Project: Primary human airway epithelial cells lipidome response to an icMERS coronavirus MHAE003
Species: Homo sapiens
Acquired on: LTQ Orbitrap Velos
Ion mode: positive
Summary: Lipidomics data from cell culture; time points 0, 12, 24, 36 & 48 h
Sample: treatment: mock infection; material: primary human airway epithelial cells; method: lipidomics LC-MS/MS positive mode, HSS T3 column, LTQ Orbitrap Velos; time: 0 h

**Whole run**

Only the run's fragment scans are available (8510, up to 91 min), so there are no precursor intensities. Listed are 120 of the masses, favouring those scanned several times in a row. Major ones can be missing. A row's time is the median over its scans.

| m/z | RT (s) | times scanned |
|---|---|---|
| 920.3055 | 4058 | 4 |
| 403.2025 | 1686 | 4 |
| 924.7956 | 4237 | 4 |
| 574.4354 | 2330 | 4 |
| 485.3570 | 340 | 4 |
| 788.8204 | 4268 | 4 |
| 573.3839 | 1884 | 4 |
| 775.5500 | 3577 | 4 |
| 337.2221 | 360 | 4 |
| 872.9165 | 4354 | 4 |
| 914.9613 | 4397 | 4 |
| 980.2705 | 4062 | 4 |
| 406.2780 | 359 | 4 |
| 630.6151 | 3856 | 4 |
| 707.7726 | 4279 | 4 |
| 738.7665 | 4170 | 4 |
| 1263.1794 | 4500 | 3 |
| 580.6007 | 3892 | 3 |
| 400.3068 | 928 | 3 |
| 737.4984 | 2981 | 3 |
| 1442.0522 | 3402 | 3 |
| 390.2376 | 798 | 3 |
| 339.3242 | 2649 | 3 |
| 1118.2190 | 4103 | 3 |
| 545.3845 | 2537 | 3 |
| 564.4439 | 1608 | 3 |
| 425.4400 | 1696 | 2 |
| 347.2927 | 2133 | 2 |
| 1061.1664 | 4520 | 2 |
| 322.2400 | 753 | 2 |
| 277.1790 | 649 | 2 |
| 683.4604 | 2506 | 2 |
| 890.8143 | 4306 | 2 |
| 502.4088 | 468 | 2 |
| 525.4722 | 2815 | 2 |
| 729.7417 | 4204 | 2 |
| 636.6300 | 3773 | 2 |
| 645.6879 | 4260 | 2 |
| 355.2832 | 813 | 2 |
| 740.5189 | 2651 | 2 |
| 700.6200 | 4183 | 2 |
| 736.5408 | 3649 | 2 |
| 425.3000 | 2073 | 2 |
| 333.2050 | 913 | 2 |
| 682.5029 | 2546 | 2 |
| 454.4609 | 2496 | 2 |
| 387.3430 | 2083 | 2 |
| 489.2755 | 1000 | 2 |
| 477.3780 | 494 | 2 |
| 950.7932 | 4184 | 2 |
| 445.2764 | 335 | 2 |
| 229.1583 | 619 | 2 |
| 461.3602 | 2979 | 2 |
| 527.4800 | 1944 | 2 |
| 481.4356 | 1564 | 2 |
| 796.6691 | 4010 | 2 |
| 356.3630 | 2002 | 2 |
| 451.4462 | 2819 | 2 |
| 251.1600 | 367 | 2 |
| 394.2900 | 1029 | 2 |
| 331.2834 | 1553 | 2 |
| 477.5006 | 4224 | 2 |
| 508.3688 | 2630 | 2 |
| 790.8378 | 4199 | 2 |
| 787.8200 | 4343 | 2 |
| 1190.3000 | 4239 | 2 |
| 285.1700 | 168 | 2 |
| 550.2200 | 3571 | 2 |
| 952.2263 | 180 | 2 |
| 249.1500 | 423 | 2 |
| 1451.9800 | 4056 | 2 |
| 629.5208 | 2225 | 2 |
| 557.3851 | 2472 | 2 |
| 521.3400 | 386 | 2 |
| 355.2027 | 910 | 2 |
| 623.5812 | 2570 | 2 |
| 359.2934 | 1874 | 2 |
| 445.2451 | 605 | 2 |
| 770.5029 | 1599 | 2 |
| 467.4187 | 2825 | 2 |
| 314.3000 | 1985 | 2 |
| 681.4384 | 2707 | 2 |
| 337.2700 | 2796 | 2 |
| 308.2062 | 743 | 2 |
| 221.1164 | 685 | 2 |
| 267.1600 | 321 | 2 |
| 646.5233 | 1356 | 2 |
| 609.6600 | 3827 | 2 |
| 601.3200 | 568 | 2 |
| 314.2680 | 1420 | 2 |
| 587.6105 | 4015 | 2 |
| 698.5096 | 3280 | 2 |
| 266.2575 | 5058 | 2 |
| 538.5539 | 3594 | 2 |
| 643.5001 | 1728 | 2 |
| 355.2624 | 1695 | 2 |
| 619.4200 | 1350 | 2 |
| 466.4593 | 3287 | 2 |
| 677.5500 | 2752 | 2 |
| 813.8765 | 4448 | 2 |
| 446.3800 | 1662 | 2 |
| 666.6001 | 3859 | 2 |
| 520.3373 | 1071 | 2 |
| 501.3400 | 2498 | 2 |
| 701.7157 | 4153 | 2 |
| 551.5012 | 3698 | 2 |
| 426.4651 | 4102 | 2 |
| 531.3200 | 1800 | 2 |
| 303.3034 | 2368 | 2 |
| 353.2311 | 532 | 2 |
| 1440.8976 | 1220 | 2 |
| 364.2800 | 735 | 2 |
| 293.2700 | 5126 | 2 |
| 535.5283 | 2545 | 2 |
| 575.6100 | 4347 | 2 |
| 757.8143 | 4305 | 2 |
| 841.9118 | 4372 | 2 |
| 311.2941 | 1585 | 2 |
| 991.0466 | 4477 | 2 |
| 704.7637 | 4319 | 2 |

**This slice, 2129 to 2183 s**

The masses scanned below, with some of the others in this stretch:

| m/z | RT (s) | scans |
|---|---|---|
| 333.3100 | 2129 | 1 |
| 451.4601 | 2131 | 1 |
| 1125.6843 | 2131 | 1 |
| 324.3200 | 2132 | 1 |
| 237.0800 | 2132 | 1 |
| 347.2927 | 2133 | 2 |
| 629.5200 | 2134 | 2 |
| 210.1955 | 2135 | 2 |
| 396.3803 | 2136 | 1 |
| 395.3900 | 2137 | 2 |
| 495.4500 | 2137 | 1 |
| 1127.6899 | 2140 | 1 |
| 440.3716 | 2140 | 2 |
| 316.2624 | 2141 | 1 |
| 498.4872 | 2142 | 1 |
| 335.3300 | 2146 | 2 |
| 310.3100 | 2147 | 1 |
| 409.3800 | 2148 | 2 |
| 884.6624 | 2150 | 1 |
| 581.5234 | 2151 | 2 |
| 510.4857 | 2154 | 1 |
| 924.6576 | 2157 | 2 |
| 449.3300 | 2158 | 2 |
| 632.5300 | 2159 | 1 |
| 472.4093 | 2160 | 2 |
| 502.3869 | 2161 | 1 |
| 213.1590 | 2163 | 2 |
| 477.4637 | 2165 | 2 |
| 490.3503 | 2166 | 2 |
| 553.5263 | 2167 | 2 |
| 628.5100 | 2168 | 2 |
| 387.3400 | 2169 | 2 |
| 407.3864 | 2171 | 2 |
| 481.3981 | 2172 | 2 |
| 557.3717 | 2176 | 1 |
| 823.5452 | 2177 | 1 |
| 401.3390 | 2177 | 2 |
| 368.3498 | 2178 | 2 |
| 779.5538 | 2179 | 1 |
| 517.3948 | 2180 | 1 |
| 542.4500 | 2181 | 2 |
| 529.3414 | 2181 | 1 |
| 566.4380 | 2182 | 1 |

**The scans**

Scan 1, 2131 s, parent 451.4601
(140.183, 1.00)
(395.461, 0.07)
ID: Best ion formula, uncertain: C29H59N2O+. This scan alone may not settle the call. Some main peaks are unassigned, so the spectrum may be mixed.

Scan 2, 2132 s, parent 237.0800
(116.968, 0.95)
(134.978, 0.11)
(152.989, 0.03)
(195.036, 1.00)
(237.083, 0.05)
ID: Likely inorganic or metal-containing ion.

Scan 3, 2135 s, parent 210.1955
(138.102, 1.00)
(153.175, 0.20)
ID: Likely formula C12H23N3 ([M+H]+, ion C12H24N3+).
Peak formulas, by exact mass:
  138.102: C7H12N3+ loss of C5H12

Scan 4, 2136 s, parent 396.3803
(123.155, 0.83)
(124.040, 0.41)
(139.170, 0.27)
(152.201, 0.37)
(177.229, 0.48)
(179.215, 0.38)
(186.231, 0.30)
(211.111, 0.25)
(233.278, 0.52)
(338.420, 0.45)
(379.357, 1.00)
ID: Best ion formula, uncertain: C25H50NO2+. This scan alone may not settle the call. Some main peaks are unassigned, so the spectrum may be mixed.

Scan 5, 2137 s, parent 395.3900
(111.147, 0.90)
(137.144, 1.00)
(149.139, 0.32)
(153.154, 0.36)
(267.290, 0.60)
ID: Composition C26H51O2+; not identified further. This scan alone may not settle the call. Some main peaks are unassigned, so the spectrum may be mixed.

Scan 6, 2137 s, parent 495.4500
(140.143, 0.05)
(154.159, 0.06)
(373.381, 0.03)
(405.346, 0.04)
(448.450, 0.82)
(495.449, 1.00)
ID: Formula candidates: C30H59N2O3+ 0.56. Top candidate: [M+H]+ of C30H58N2O3. Assuming C30H59N2O3+: assigned ions: 154.159 C10H20N+, 140.143 C9H18N+. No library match.

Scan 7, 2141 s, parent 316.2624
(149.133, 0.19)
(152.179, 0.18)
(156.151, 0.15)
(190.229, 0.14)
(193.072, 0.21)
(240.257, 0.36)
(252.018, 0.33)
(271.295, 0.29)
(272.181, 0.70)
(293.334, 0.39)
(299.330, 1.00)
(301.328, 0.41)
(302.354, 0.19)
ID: Best ion formula, uncertain: C21H34NO+. This scan alone may not settle the call. Some main peaks are unassigned, so the spectrum may be mixed.

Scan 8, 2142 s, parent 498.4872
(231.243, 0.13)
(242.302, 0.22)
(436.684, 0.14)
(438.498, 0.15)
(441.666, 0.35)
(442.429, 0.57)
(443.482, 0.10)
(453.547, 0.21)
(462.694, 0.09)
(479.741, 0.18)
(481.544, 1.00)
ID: Best ion formula, uncertain: C31H64NO3+. This scan alone may not settle the call.

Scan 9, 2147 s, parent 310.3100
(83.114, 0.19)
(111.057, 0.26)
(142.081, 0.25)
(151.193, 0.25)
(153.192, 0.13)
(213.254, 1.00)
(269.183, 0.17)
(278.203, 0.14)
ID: Best ion formula, uncertain: C20H40NO+. This scan alone may not settle the call. Some main peaks are unassigned, so the spectrum may be mixed.

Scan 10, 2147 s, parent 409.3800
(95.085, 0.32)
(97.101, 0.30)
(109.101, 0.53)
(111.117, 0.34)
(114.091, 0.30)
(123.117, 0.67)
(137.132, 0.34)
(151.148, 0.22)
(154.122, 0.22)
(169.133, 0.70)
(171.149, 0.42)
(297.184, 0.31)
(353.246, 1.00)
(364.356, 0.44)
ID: By mass alone: 151.148 C11H19+, 137.132 C10H17+, 123.117 C9H15+, 111.117 C8H15+, 109.101 C8H13+, 97.101 C7H13+, 95.085 C7H11+. No formula scored well. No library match.

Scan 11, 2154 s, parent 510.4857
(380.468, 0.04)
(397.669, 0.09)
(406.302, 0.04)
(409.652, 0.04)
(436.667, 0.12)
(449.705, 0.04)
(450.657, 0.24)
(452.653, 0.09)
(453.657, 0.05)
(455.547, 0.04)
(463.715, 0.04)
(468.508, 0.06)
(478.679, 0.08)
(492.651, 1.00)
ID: Best ion formula, uncertain: C32H64NO3+.

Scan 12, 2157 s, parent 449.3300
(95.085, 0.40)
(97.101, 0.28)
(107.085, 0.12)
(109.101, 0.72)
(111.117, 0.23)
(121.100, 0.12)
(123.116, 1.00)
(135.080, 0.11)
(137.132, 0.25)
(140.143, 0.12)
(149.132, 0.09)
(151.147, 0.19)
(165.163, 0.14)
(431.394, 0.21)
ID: By mass alone: 165.163 C12H21+, 151.147 C11H19+, 149.132 C11H17+, 140.143 C9H18N+, 137.132 C10H17+, 123.116 C9H15+, 121.100 C9H13+, 111.117 C8H15+, 109.101 C8H13+, 107.085 C8H11+, 97.101 C7H13+, 95.085 C7H11+. No formula scored well. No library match.

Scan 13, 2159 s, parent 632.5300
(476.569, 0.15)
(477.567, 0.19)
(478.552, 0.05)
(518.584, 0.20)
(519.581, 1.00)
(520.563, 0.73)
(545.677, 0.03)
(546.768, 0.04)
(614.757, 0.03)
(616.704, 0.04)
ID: Likely inorganic or metal-containing ion.

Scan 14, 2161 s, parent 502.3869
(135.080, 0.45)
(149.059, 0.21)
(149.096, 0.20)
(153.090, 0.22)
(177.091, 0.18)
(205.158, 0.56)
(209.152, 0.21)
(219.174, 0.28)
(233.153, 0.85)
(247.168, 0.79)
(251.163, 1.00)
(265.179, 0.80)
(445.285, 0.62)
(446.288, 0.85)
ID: No formula scored well. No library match.

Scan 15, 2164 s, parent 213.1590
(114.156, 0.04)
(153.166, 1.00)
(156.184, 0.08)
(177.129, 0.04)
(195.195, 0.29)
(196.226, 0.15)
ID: Best ion formula, uncertain: C11H21N2O2+. Some main peaks are unassigned, so the spectrum may be mixed.

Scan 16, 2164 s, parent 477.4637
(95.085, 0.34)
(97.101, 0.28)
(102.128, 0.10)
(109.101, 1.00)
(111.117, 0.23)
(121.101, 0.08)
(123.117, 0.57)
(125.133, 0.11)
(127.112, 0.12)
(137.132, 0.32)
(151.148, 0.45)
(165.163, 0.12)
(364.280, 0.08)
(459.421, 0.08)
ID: Best ion formula, uncertain: C32H61O2+.
Peak formulas, by exact mass:
  95.085: C7H11+
  97.101: C7H13+
  109.101: C8H13+
  111.117: C8H15+
  121.101: C9H13+
  123.117: C9H15+
  125.133: C9H17+
  127.112: C8H15O+
  137.132: C10H17+
  151.148: C11H19+
  165.163: C12H21+

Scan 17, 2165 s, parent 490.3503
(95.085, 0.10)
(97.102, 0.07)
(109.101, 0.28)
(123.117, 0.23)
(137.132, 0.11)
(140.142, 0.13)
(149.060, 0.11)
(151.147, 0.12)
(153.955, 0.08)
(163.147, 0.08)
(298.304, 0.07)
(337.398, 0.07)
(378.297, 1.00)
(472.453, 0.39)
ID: Best ion formula, uncertain: C29H48NO5+.
Peak formulas, by exact mass:
  95.085: C7H11+
  97.102: C7H13+
  109.101: C8H13+
  123.117: C9H15+
  137.132: C10H17+
  140.142: C9H18N+
  149.060: C9H9O2+
  151.147: C11H19+
  163.147: C12H19+
  378.297: C23H40NO3+ loss of C6H8O2

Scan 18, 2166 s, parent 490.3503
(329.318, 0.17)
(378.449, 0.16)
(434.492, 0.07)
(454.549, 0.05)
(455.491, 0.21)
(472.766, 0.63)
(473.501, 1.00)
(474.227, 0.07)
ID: Best ion formula, uncertain: C29H48NO5+. This scan alone may not settle the call. Some main peaks are unassigned, so the spectrum may be mixed.

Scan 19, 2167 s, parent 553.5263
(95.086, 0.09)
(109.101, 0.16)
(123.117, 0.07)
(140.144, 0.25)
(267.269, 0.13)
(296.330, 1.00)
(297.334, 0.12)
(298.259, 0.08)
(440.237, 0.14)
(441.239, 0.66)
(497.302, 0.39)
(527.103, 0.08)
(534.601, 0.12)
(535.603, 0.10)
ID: By mass alone: 140.144 C9H18N+, 123.117 C9H15+, 109.101 C8H13+, 95.086 C7H11+. No formula scored well. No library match.

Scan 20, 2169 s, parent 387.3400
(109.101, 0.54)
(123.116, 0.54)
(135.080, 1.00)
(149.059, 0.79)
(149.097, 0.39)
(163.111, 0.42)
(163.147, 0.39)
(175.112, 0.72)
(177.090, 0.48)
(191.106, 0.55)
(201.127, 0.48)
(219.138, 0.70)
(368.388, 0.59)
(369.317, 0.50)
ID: By mass alone: 163.147 C12H19+, 149.097 C10H13O+, 123.116 C9H15+, 109.101 C8H13+. No formula scored well. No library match.

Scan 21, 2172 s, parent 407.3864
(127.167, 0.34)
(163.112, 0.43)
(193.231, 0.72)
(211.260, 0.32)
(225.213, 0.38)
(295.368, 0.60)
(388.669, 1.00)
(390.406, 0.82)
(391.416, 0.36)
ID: Composition C27H51O2+; not identified further. This scan alone may not settle the call. Some main peaks are unassigned, so the spectrum may be mixed.

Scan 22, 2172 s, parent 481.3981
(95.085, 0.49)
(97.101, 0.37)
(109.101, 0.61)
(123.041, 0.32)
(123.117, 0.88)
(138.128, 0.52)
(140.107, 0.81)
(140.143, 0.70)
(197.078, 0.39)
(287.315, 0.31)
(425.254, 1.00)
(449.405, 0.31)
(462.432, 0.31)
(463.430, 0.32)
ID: Best ion formula, uncertain: C28H53N2O4+.
Peak formulas, by exact mass:
  95.085: C7H11+
  97.101: C7H13+
  109.101: C8H13+
  123.117: C9H15+
  138.128: C9H16N+
  140.107: C8H14NO+
  140.143: C9H18N+

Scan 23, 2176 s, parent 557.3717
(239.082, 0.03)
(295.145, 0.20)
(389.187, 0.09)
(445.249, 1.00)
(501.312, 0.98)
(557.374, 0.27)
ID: Precursor loses C4H8 to 501.312. Formula candidates: C36H49N2O3+ 0.14. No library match.

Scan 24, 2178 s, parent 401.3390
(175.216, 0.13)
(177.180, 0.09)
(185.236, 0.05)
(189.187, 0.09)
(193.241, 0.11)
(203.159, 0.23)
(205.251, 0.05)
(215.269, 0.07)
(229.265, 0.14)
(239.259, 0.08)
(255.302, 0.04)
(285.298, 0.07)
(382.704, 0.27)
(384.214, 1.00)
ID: Composition C27H45O2+; not identified further. This scan alone may not settle the call. Some main peaks are unassigned, so the spectrum may be mixed.

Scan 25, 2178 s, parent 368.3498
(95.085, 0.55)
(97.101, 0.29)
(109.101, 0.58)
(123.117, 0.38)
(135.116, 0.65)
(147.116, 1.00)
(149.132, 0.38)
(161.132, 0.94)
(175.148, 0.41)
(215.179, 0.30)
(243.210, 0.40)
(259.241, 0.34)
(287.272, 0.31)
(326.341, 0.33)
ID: Precursor loses C2H2O to 326.341. By mass alone: 161.132 C12H17+, 149.132 C11H17+, 147.116 C11H15+, 135.116 C10H15+, 123.117 C9H15+, 109.101 C8H13+, 97.101 C7H13+, 95.085 C7H11+. Formula candidates: C23H46NO2+ 0.32. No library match.

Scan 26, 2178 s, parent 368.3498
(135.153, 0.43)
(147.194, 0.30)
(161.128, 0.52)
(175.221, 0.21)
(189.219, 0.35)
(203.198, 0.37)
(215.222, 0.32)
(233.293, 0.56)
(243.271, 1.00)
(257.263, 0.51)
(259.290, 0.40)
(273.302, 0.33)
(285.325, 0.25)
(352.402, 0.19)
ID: Best ion formula, uncertain: C23H46NO2+. This scan alone may not settle the call. Some main peaks are unassigned, so the spectrum may be mixed.

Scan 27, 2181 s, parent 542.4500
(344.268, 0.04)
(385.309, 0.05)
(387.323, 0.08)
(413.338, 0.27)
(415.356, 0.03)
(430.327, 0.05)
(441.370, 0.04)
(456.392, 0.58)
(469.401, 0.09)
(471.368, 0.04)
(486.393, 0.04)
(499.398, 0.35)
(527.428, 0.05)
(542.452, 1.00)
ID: Formula candidates: C30H60N3O5+ 0.09. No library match.

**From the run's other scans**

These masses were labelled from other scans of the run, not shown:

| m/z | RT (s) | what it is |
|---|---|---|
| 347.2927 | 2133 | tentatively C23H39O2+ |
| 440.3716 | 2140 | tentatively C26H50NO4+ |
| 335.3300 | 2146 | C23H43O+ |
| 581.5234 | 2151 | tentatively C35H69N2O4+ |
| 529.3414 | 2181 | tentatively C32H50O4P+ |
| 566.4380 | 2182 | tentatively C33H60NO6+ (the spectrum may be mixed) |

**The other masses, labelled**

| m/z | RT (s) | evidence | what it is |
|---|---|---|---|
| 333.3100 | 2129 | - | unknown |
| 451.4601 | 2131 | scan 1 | tentatively C29H59N2O+ (the spectrum may be mixed) |
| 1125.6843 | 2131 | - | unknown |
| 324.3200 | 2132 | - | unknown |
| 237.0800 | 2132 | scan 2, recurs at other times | probably an inorganic or metal-containing ion (perhaps background, or a peak's tail) |
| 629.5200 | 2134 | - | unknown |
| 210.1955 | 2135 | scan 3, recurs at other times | probably C12H23N3 [M+H]+ (perhaps background, or a peak's tail) |
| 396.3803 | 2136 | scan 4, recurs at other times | tentatively C25H50NO2+ (the spectrum may be mixed) (perhaps background, or a peak's tail) |
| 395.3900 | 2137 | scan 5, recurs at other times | probably C26H51O2+ (the spectrum may be mixed) (perhaps background, or a peak's tail) |
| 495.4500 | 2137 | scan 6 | unknown |
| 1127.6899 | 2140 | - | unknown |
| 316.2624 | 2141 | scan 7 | tentatively C21H34NO+ (the spectrum may be mixed) |
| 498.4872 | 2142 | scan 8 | tentatively C31H64NO3+ |
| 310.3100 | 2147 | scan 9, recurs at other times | tentatively C20H40NO+ (the spectrum may be mixed) (perhaps background, or a peak's tail) |
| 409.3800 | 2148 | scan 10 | unknown |
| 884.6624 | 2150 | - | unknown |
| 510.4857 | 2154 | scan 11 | tentatively C32H64NO3+ |
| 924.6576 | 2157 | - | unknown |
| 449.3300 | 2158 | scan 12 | unknown |
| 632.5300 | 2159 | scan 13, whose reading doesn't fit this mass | unknown |
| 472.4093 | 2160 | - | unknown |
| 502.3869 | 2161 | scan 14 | unknown |
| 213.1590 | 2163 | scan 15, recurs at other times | tentatively C11H21N2O2+ (the spectrum may be mixed) (perhaps background, or a peak's tail) |
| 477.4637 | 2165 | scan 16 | tentatively C32H61O2+ |
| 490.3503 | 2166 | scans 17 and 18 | tentatively C29H48NO5+ |
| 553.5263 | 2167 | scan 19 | unknown |
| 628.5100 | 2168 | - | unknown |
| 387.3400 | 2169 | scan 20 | unknown |
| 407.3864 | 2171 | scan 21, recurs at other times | probably C27H51O2+ (the spectrum may be mixed) (perhaps background, or a peak's tail) |
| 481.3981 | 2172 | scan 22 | tentatively C28H53N2O4+ |
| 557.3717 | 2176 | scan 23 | unknown |
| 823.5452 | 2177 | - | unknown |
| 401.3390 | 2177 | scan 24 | probably C27H45O2+ (the spectrum may be mixed) |
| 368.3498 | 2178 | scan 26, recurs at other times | tentatively C23H46NO2+ (the spectrum may be mixed) (perhaps background, or a peak's tail) |
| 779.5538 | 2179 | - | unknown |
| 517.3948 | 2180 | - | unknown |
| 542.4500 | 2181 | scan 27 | unknown |